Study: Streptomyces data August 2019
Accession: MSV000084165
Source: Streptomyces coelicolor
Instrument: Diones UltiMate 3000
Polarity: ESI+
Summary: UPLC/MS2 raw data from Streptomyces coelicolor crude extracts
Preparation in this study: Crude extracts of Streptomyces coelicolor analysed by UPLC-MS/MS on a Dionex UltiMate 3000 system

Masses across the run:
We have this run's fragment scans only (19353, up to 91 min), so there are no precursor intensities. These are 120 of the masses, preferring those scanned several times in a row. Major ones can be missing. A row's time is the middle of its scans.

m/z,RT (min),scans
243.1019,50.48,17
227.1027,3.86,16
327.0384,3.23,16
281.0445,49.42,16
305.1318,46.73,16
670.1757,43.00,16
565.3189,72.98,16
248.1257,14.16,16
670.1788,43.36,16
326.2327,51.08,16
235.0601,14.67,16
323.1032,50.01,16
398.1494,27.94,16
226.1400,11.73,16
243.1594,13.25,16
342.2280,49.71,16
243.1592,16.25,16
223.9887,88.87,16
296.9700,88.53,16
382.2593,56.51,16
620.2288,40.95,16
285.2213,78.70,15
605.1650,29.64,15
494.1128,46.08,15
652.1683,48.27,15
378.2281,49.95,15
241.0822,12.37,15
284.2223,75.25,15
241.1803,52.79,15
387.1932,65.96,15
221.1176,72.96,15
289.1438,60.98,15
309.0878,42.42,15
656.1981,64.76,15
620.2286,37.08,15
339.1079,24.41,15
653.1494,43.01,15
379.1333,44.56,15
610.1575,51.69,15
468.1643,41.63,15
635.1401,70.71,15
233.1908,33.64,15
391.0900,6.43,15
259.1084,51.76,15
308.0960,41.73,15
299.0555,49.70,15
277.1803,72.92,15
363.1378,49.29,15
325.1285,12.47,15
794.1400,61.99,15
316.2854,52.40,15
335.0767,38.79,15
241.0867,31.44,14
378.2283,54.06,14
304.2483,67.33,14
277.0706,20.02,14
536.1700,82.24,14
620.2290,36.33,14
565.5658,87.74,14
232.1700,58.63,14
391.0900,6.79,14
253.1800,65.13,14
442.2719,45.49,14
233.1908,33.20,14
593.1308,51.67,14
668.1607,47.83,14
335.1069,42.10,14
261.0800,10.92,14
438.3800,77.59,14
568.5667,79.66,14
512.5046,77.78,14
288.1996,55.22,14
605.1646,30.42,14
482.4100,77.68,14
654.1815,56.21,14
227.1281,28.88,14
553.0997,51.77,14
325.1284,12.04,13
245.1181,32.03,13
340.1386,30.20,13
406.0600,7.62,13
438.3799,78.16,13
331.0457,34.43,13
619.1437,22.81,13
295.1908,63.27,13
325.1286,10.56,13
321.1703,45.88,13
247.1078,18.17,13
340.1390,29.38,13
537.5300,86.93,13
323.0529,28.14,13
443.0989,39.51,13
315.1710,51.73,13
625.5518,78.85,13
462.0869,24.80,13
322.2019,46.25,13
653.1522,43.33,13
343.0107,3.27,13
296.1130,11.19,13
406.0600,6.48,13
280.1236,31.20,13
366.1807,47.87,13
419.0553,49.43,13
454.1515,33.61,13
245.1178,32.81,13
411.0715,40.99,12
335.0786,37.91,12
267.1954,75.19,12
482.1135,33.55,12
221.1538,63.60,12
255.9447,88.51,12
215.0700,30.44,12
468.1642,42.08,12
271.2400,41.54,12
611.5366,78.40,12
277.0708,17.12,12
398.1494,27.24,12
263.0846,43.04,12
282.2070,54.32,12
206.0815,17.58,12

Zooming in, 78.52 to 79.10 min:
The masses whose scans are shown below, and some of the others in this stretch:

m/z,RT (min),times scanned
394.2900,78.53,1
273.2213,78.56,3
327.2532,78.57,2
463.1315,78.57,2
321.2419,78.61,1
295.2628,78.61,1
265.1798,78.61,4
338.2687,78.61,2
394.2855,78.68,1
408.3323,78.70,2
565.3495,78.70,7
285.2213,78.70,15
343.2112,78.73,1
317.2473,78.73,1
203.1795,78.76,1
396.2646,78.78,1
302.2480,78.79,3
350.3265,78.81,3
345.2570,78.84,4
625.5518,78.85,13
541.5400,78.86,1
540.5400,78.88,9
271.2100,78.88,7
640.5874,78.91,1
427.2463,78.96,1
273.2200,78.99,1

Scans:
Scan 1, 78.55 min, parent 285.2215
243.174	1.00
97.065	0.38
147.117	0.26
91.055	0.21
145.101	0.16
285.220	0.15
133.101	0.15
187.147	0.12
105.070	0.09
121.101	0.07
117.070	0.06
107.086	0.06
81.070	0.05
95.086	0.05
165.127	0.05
Composition C20H29O+; not identified further. Class: Prenol lipids.
Peak formulas, by exact mass: 81.070 C6H9+ | 91.055 C7H7+ | 95.086 C7H11+ | 97.065 C6H9O+ | 105.070 C8H9+ | 107.086 C8H11+ | 117.070 C9H9+ | 121.101 C9H13+ | 133.101 C10H13+ | 145.101 C11H13+ | 147.117 C11H15+ | 165.127 C11H17O+ | 187.147 C14H19+ (loss of C6H10O) | 243.174 C17H23O+ (loss of C3H6) | 285.220 C20H29O+ precursor

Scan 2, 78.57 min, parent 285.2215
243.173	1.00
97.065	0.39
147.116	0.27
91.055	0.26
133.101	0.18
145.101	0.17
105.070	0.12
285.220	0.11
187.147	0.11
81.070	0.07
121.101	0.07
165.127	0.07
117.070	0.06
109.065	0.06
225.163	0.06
Composition C20H29O+; not identified further. Class: Prenol lipids.
Peak formulas, by exact mass: 81.070 C6H9+ | 91.055 C7H7+ | 97.065 C6H9O+ | 105.070 C8H9+ | 109.065 C7H9O+ | 117.070 C9H9+ | 121.101 C9H13+ | 133.101 C10H13+ | 145.101 C11H13+ | 147.116 C11H15+ | 165.127 C11H17O+ | 187.147 C14H19+ (loss of C6H10O) | 225.163 C17H21+ (loss of C3H8O) | 243.173 C17H23O+ (loss of C3H6) | 285.220 C20H29O+ precursor

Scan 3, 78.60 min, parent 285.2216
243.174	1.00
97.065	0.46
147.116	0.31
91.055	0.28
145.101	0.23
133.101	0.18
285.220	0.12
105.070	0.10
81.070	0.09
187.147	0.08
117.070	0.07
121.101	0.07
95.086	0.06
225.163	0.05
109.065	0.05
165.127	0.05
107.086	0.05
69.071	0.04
Composition C20H29O+; not identified further. Class: Prenol lipids.
Peak formulas, by exact mass: 69.071 C5H9+ | 81.070 C6H9+ | 91.055 C7H7+ | 95.086 C7H11+ | 97.065 C6H9O+ | 105.070 C8H9+ | 107.086 C8H11+ | 109.065 C7H9O+ | 117.070 C9H9+ | 121.101 C9H13+ | 133.101 C10H13+ | 145.101 C11H13+ | 147.116 C11H15+ | 165.127 C11H17O+ | 187.147 C14H19+ (loss of C6H10O) | 225.163 C17H21+ (loss of C3H8O) | 243.174 C17H23O+ (loss of C3H6) | 285.220 C20H29O+ precursor

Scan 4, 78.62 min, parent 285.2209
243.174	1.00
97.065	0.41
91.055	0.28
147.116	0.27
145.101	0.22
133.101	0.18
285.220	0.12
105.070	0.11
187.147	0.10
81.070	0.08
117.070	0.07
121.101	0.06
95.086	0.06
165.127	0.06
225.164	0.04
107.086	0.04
Composition C20H29O+; not identified further. Class: Prenol lipids.
Peak formulas, by exact mass: 81.070 C6H9+ | 91.055 C7H7+ | 95.086 C7H11+ | 97.065 C6H9O+ | 105.070 C8H9+ | 107.086 C8H11+ | 117.070 C9H9+ | 121.101 C9H13+ | 133.101 C10H13+ | 145.101 C11H13+ | 147.116 C11H15+ | 165.127 C11H17O+ | 187.147 C14H19+ (loss of C6H10O) | 225.164 C17H21+ (loss of C3H8O) | 243.174 C17H23O+ (loss of C3H6) | 285.220 C20H29O+ precursor

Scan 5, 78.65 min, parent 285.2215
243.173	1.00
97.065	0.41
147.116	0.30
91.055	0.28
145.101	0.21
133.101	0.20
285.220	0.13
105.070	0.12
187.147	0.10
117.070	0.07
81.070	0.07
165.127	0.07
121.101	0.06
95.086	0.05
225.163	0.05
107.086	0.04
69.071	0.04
Composition C20H29O+; not identified further. Class: Prenol lipids.
Peak formulas, by exact mass: 69.071 C5H9+ | 81.070 C6H9+ | 91.055 C7H7+ | 95.086 C7H11+ | 97.065 C6H9O+ | 105.070 C8H9+ | 107.086 C8H11+ | 117.070 C9H9+ | 121.101 C9H13+ | 133.101 C10H13+ | 145.101 C11H13+ | 147.116 C11H15+ | 165.127 C11H17O+ | 187.147 C14H19+ (loss of C6H10O) | 225.163 C17H21+ (loss of C3H8O) | 243.173 C17H23O+ (loss of C3H6) | 285.220 C20H29O+ precursor

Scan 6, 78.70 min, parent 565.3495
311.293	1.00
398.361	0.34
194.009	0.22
Formula candidates: C30H49N2O8+ 0.21.

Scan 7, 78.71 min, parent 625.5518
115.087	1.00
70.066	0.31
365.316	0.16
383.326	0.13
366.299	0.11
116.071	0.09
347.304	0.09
Ion C37H73N2O5+, likely [M+H]+ of C37H72N2O5; structure open. Class: Carboxylic acids and derivatives.
Structure candidates for C37H72N2O5 [M+H]+, most likely first: Ornithine-containing lipid, CC(C)CCCCCCCCCCCC(=O)OC(CCCCCCCCCCCC(C)C)CC(=O)NC(CCCN)C(=O)O (19%) | CCCCCCCCCCCCCCC(CC(=O)NC(CCCN)C(=O)O)OC(=O)CCCCCCCCCCCC(C)C (in silico) (5%) | not listed (76%)
Peak formulas, by exact mass: 70.066 C4H8N+ | 115.087 C5H11N2O+ | 116.071 C5H10NO2+ | 365.316 C22H41N2O2+ | 366.299 C22H40NO3+ | 383.326 C22H43N2O3+

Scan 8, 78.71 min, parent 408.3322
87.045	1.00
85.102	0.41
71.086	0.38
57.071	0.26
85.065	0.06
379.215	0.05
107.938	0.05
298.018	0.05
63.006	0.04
Formula candidates: C21H46NO6+ 0.78. Under C21H46NO6+: assigned product ions: 87.045 C4H7O2+, 85.102 C6H13+, 85.065 C5H9O+, 71.086 C5H11+, 57.071 C4H9+.

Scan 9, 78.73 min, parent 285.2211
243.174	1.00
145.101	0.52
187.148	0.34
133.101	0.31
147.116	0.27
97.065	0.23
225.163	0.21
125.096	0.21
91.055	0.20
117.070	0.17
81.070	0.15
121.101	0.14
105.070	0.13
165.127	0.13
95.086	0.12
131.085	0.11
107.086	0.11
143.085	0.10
Composition C20H29O+; not identified further. Class: Prenol lipids.
Peak formulas, by exact mass: 81.070 C6H9+ | 91.055 C7H7+ | 95.086 C7H11+ | 97.065 C6H9O+ | 105.070 C8H9+ | 107.086 C8H11+ | 117.070 C9H9+ | 121.101 C9H13+ | 125.096 C8H13O+ | 131.085 C10H11+ | 133.101 C10H13+ | 143.085 C11H11+ | 145.101 C11H13+ | 147.116 C11H15+ | 165.127 C11H17O+ | 187.148 C14H19+ (loss of C6H10O) | 225.163 C17H21+ (loss of C3H8O) | 243.174 C17H23O+ (loss of C3H6)

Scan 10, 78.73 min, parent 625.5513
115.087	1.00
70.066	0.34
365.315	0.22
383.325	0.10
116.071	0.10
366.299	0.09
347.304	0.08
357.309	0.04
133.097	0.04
Ion C37H73N2O5+, likely [M+H]+ of C37H72N2O5; structure open. Class: Carboxylic acids and derivatives.
Structure candidates for C37H72N2O5 [M+H]+, most likely first: Ornithine-containing lipid, CC(C)CCCCCCCCCCCC(=O)OC(CCCCCCCCCCCC(C)C)CC(=O)NC(CCCN)C(=O)O (19%) | CCCCCCCCCCCCCCC(CC(=O)NC(CCCN)C(=O)O)OC(=O)CCCCCCCCCCCC(C)C (in silico) (5%) | not listed (76%)
Peak formulas, by exact mass: 70.066 C4H8N+ | 115.087 C5H11N2O+ | 116.071 C5H10NO2+ | 133.097 C5H13N2O2+ | 357.309 C20H41N2O3+ | 365.315 C22H41N2O2+ | 366.299 C22H40NO3+ | 383.325 C22H43N2O3+

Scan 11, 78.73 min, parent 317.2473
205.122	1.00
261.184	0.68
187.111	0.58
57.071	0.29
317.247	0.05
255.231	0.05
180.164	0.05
Composition C21H33O2+; not identified further.
Structure candidates for C21H32O2 [M+H]+, most likely first: butyl 3-(3,5-ditert-butylphenyl)prop-2-enoate, CCCCOC(=O)C=Cc1cc(C(C)(C)C)cc(C(C)(C)C)c1 (32%) | not listed (68%)
Peak formulas, by exact mass: 187.111 C13H15O+ | 205.122 C13H17O2+ | 261.184 C17H25O2+ (loss of C4H8) | 317.247 C21H33O2+ precursor

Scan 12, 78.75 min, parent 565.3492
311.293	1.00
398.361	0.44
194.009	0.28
Formula candidates: C30H49N2O8+ 0.38.

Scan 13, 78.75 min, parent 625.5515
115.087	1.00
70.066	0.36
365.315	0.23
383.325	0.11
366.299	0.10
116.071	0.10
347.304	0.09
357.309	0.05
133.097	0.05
Ion C37H73N2O5+, likely [M+H]+ of C37H72N2O5; structure open. Class: Carboxylic acids and derivatives.
Structure candidates for C37H72N2O5 [M+H]+, most likely first: Ornithine-containing lipid, CC(C)CCCCCCCCCCCC(=O)OC(CCCCCCCCCCCC(C)C)CC(=O)NC(CCCN)C(=O)O (19%) | CCCCCCCCCCCCCCC(CC(=O)NC(CCCN)C(=O)O)OC(=O)CCCCCCCCCCCC(C)C (in silico) (5%) | not listed (76%)
Peak formulas, by exact mass: 70.066 C4H8N+ | 115.087 C5H11N2O+ | 116.071 C5H10NO2+ | 133.097 C5H13N2O2+ | 357.309 C20H41N2O3+ | 365.315 C22H41N2O2+ | 366.299 C22H40NO3+ | 383.325 C22H43N2O3+

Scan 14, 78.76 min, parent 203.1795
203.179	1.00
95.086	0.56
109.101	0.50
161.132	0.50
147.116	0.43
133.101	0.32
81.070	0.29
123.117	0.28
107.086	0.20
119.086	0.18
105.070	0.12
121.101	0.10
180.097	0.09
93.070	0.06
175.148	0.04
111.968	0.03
Composition C15H23+; not identified further.
Peak formulas, by exact mass: 81.070 C6H9+ | 93.070 C7H9+ | 95.086 C7H11+ | 105.070 C8H9+ (loss of C7H14) | 107.086 C8H11+ (loss of C7H12) | 109.101 C8H13+ (loss of C7H10) | 119.086 C9H11+ (loss of C6H12) | 121.101 C9H13+ (loss of C6H10) | 123.117 C9H15+ (loss of C6H8) | 133.101 C10H13+ (loss of C5H10) | 147.116 C11H15+ (loss of C4H8) | 161.132 C12H17+ (loss of C3H6) | 175.148 C13H19+ (loss of C2H4) | 203.179 C15H23+ precursor

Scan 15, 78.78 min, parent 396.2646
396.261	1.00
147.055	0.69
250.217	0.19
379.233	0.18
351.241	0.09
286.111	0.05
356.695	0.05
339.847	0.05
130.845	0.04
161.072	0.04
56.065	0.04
Precursor loses CH3NO to 351.241. Formula candidates: C24H34N3O2+ 0.41.

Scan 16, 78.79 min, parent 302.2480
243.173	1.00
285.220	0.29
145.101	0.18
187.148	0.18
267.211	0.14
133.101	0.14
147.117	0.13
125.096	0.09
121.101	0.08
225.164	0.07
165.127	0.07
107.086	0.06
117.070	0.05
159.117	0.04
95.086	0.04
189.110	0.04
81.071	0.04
Composition C20H32NO+; not identified further.
Peak formulas, by exact mass: 81.071 C6H9+ | 95.086 C7H11+ | 107.086 C8H11+ | 117.070 C9H9+ | 121.101 C9H13+ | 125.096 C8H13O+ | 133.101 C10H13+ | 145.101 C11H13+ | 147.117 C11H15+ | 159.117 C12H15+ | 165.127 C11H17O+ | 187.148 C14H19+ | 225.164 C17H21+ | 243.173 C17H23O+ (loss of C3H9N) | 267.211 C20H27+ (loss of H2O + NH3) | 285.220 C20H29O+ (loss of NH3)

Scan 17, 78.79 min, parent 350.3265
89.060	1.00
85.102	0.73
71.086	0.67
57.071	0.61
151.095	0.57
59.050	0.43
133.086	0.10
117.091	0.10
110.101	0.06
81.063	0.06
Tentatively 2-[2-(2-tridecoxyethoxy)ethoxy]ethanol, CCCCCCCCCCCCCOCCOCCOCCO or a related isomer (C19H40O4, [M+NH4]+). Class: Organooxygen compounds.
Peak formulas, by exact mass: 57.071 C4H9+ | 59.050 C3H7O+ | 71.086 C5H11+ | 85.102 C6H13+ | 117.091 C6H13O2+ | 151.095 C6H15O4+

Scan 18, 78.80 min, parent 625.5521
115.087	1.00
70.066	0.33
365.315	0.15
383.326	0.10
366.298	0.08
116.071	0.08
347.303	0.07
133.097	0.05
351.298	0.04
Ion C37H73N2O5+, likely [M+H]+ of C37H72N2O5; structure open. Class: Carboxylic acids and derivatives.
Structure candidates for C37H72N2O5 [M+H]+, most likely first: Ornithine-containing lipid, CC(C)CCCCCCCCCCCC(=O)OC(CCCCCCCCCCCC(C)C)CC(=O)NC(CCCN)C(=O)O (19%) | CCCCCCCCCCCCCCC(CC(=O)NC(CCCN)C(=O)O)OC(=O)CCCCCCCCCCCC(C)C (in silico) (5%) | not listed (76%)
Peak formulas, by exact mass: 70.066 C4H8N+ | 115.087 C5H11N2O+ | 116.071 C5H10NO2+ | 133.097 C5H13N2O2+ | 351.298 C21H39N2O2+ | 365.315 C22H41N2O2+ | 366.298 C22H40NO3+ | 383.326 C22H43N2O3+

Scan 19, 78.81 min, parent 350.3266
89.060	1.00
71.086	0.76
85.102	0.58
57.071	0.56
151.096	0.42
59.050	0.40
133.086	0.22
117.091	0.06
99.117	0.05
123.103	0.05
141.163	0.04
Tentatively 2-[2-(2-tridecoxyethoxy)ethoxy]ethanol, CCCCCCCCCCCCCOCCOCCOCCO or a related isomer (C19H40O4, [M+NH4]+). Class: Organooxygen compounds.
Peak formulas, by exact mass: 57.071 C4H9+ | 59.050 C3H7O+ | 71.086 C5H11+ | 85.102 C6H13+ | 99.117 C7H15+ | 117.091 C6H13O2+ | 141.163 C10H21+ | 151.096 C6H15O4+

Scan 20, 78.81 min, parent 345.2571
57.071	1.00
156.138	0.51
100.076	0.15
Low-mass fragments fit 100.076 C5H10NO+, 57.071 C4H9+.

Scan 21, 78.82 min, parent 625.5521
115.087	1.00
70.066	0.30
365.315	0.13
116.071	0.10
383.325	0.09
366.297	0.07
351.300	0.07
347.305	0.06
Ion C37H73N2O5+, likely [M+H]+ of C37H72N2O5; structure open. Class: Carboxylic acids and derivatives.
Structure candidates for C37H72N2O5 [M+H]+, most likely first: Ornithine-containing lipid, CC(C)CCCCCCCCCCCC(=O)OC(CCCCCCCCCCCC(C)C)CC(=O)NC(CCCN)C(=O)O (19%) | CCCCCCCCCCCCCCC(CC(=O)NC(CCCN)C(=O)O)OC(=O)CCCCCCCCCCCC(C)C (in silico) (5%) | not listed (76%)
Peak formulas, by exact mass: 70.066 C4H8N+ | 115.087 C5H11N2O+ | 116.071 C5H10NO2+ | 351.300 C21H39N2O2+ | 365.315 C22H41N2O2+ | 383.325 C22H43N2O3+

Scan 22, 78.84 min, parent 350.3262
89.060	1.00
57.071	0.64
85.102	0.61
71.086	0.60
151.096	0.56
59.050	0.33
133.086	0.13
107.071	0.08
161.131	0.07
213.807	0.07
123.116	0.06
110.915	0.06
Tentatively 2-[2-(2-tridecoxyethoxy)ethoxy]ethanol, CCCCCCCCCCCCCOCCOCCOCCO or a related isomer (C19H40O4, [M+NH4]+). Class: Organooxygen compounds.
Peak formulas, by exact mass: 57.071 C4H9+ | 59.050 C3H7O+ | 71.086 C5H11+ | 85.102 C6H13+ | 107.071 C4H11O3+ | 123.116 C9H15+ | 151.096 C6H15O4+

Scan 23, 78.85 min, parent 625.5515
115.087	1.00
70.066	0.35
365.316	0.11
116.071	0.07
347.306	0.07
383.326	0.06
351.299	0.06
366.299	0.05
Ion C37H73N2O5+, likely [M+H]+ of C37H72N2O5; structure open. Class: Carboxylic acids and derivatives.
Structure candidates for C37H72N2O5 [M+H]+, most likely first: Ornithine-containing lipid, CC(C)CCCCCCCCCCCC(=O)OC(CCCCCCCCCCCC(C)C)CC(=O)NC(CCCN)C(=O)O (19%) | CCCCCCCCCCCCCCC(CC(=O)NC(CCCN)C(=O)O)OC(=O)CCCCCCCCCCCC(C)C (in silico) (5%) | not listed (76%)
Peak formulas, by exact mass: 70.066 C4H8N+ | 115.087 C5H11N2O+ | 116.071 C5H10NO2+ | 351.299 C21H39N2O2+ | 365.316 C22H41N2O2+ | 366.299 C22H40NO3+ | 383.326 C22H43N2O3+

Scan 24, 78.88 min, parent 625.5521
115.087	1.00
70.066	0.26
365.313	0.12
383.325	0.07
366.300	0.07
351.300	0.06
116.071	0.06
Ion C37H73N2O5+, likely [M+H]+ of C37H72N2O5; structure open. Class: Carboxylic acids and derivatives.
Structure candidates for C37H72N2O5 [M+H]+, most likely first: Ornithine-containing lipid, CC(C)CCCCCCCCCCCC(=O)OC(CCCCCCCCCCCC(C)C)CC(=O)NC(CCCN)C(=O)O (19%) | CCCCCCCCCCCCCCC(CC(=O)NC(CCCN)C(=O)O)OC(=O)CCCCCCCCCCCC(C)C (in silico) (5%) | not listed (76%)
Peak formulas, by exact mass: 70.066 C4H8N+ | 115.087 C5H11N2O+ | 116.071 C5H10NO2+ | 351.300 C21H39N2O2+ | 366.300 C22H40NO3+ | 383.325 C22H43N2O3+

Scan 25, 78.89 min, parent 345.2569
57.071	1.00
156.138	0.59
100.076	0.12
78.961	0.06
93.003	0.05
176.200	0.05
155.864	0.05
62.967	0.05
Low-mass fragments fit 100.076 C5H10NO+, 57.071 C4H9+.

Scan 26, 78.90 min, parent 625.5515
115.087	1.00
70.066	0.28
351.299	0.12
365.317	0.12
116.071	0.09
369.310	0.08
Ion C37H73N2O5+, likely [M+H]+ of C37H72N2O5; structure open. Class: Carboxylic acids and derivatives.
Structure candidates for C37H72N2O5 [M+H]+, most likely first: Ornithine-containing lipid, CC(C)CCCCCCCCCCCC(=O)OC(CCCCCCCCCCCC(C)C)CC(=O)NC(CCCN)C(=O)O (19%) | CCCCCCCCCCCCCCC(CC(=O)NC(CCCN)C(=O)O)OC(=O)CCCCCCCCCCCC(C)C (in silico) (5%) | not listed (76%)
Peak formulas, by exact mass: 70.066 C4H8N+ | 115.087 C5H11N2O+ | 116.071 C5H10NO2+ | 351.299 C21H39N2O2+ | 365.317 C22H41N2O2+ | 369.310 C21H41N2O3+

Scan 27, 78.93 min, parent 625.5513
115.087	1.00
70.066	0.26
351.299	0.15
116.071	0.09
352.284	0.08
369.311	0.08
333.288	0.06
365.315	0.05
Tentatively CCCCCCCCCCCCCCCC(=O)OC(CCCCCCCCCCCCC)CC(=O)NC(CCCN)C(=O)O or a related isomer (C37H72N2O5, [M+H]+). Class: Carboxylic acids and derivatives.
Structure candidates for C37H72N2O5 [M+H]+, most likely first: CCCCCCCCCCCCCCCC(=O)OC(CCCCCCCCCCCCC)CC(=O)NC(CCCN)C(=O)O (42%) | CCCCCCCCCCCCCCCC(=O)OC(CCCCCCCC)CCCCCCC(=O)NC(CCCN)C(=O)O (4%) | not listed (54%)
Peak formulas, by exact mass: 70.066 C4H8N+ | 115.087 C5H11N2O+ | 116.071 C5H10NO2+ | 333.288 C21H37N2O+ | 351.299 C21H39N2O2+ | 352.284 C21H38NO3+ | 365.315 C22H41N2O2+ | 369.311 C21H41N2O3+

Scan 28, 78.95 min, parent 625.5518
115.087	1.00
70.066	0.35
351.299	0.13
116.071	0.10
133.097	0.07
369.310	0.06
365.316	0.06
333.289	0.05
Tentatively CCCCCCCCCCCCCCCC(=O)OC(CCCCCCCCCCCCC)CC(=O)NC(CCCN)C(=O)O or a related isomer (C37H72N2O5, [M+H]+). Class: Carboxylic acids and derivatives.
Structure candidates for C37H72N2O5 [M+H]+, most likely first: CCCCCCCCCCCCCCCC(=O)OC(CCCCCCCCCCCCC)CC(=O)NC(CCCN)C(=O)O (42%) | CCCCCCCCCCCCCCCC(=O)OC(CCCCCCCC)CCCCCCC(=O)NC(CCCN)C(=O)O (4%) | not listed (54%)
Peak formulas, by exact mass: 70.066 C4H8N+ | 115.087 C5H11N2O+ | 116.071 C5H10NO2+ | 133.097 C5H13N2O2+ | 333.289 C21H37N2O+ | 351.299 C21H39N2O2+ | 365.316 C22H41N2O2+ | 369.310 C21H41N2O3+

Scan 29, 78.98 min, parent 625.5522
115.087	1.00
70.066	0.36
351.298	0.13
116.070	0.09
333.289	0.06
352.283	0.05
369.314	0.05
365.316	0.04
Tentatively CCCCCCCCCCCCCCCC(=O)OC(CCCCCCCCCCCCC)CC(=O)NC(CCCN)C(=O)O or a related isomer (C37H72N2O5, [M+H]+). Class: Carboxylic acids and derivatives.
Structure candidates for C37H72N2O5 [M+H]+, most likely first: CCCCCCCCCCCCCCCC(=O)OC(CCCCCCCCCCCCC)CC(=O)NC(CCCN)C(=O)O (42%) | CCCCCCCCCCCCCCCC(=O)OC(CCCCCCCC)CCCCCCC(=O)NC(CCCN)C(=O)O (4%) | not listed (54%)
Peak formulas, by exact mass: 70.066 C4H8N+ | 115.087 C5H11N2O+ | 116.070 C5H10NO2+ | 333.289 C21H37N2O+ | 351.298 C21H39N2O2+ | 352.283 C21H38NO3+ | 365.316 C22H41N2O2+

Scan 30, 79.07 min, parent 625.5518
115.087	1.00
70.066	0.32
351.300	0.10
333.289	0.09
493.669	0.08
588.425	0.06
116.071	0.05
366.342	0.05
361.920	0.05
Tentatively CCCCCCCCCCCCCCCC(=O)OC(CCCCCCCCCCCCC)CC(=O)NC(CCCN)C(=O)O or a related isomer (C37H72N2O5, [M+H]+). Class: Carboxylic acids and derivatives.
Structure candidates for C37H72N2O5 [M+H]+, most likely first: CCCCCCCCCCCCCCCC(=O)OC(CCCCCCCCCCCCC)CC(=O)NC(CCCN)C(=O)O (42%) | CCCCCCCCCCCCCCCC(=O)OC(CCCCCCCC)CCCCCCC(=O)NC(CCCN)C(=O)O (4%) | not listed (54%)
Peak formulas, by exact mass: 70.066 C4H8N+ | 115.087 C5H11N2O+ | 116.071 C5H10NO2+ | 333.289 C21H37N2O+ | 351.300 C21H39N2O2+

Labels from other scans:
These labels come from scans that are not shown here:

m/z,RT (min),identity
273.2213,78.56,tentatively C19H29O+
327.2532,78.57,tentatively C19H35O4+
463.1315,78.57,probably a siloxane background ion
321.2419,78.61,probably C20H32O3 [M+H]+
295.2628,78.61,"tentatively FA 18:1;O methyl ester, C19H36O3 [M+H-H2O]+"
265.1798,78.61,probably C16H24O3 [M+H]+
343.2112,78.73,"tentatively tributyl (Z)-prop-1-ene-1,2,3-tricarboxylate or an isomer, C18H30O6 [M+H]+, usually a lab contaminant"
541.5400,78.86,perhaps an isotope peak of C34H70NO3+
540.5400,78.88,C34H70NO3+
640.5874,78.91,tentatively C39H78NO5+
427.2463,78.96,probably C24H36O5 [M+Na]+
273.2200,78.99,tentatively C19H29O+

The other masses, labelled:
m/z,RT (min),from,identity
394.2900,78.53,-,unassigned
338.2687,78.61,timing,probably [M+NH4]+ of the molecule that gives 321.2419 (C20H32O3)
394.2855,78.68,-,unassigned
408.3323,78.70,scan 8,unassigned
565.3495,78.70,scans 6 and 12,unassigned
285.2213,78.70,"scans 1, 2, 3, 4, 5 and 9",C20H29O+
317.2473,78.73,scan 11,C21H33O2+
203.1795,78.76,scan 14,C15H23+
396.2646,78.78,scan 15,unassigned
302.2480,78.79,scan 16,C20H32NO+
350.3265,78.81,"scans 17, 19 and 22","tentatively 2-[2-(2-tridecoxyethoxy)ethoxy]ethanol or an isomer, C19H40O4 [M+NH4]+, usually a lab contaminant"
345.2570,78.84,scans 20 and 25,unassigned
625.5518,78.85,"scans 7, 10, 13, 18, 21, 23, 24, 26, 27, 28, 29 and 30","tentatively CCCCCCCCCCCCCCCC(=O)OC(CCCCCCCCCCCCC)CC(=O)NC(CCCN)C(=O)O or an isomer, C37H72N2O5 [M+H]+"
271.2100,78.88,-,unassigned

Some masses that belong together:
- At 78.61 min, 2 masses probably come from one molecule, C20H32O3: 321.2419 [M+H]+ and 338.2687 [M+NH4]+.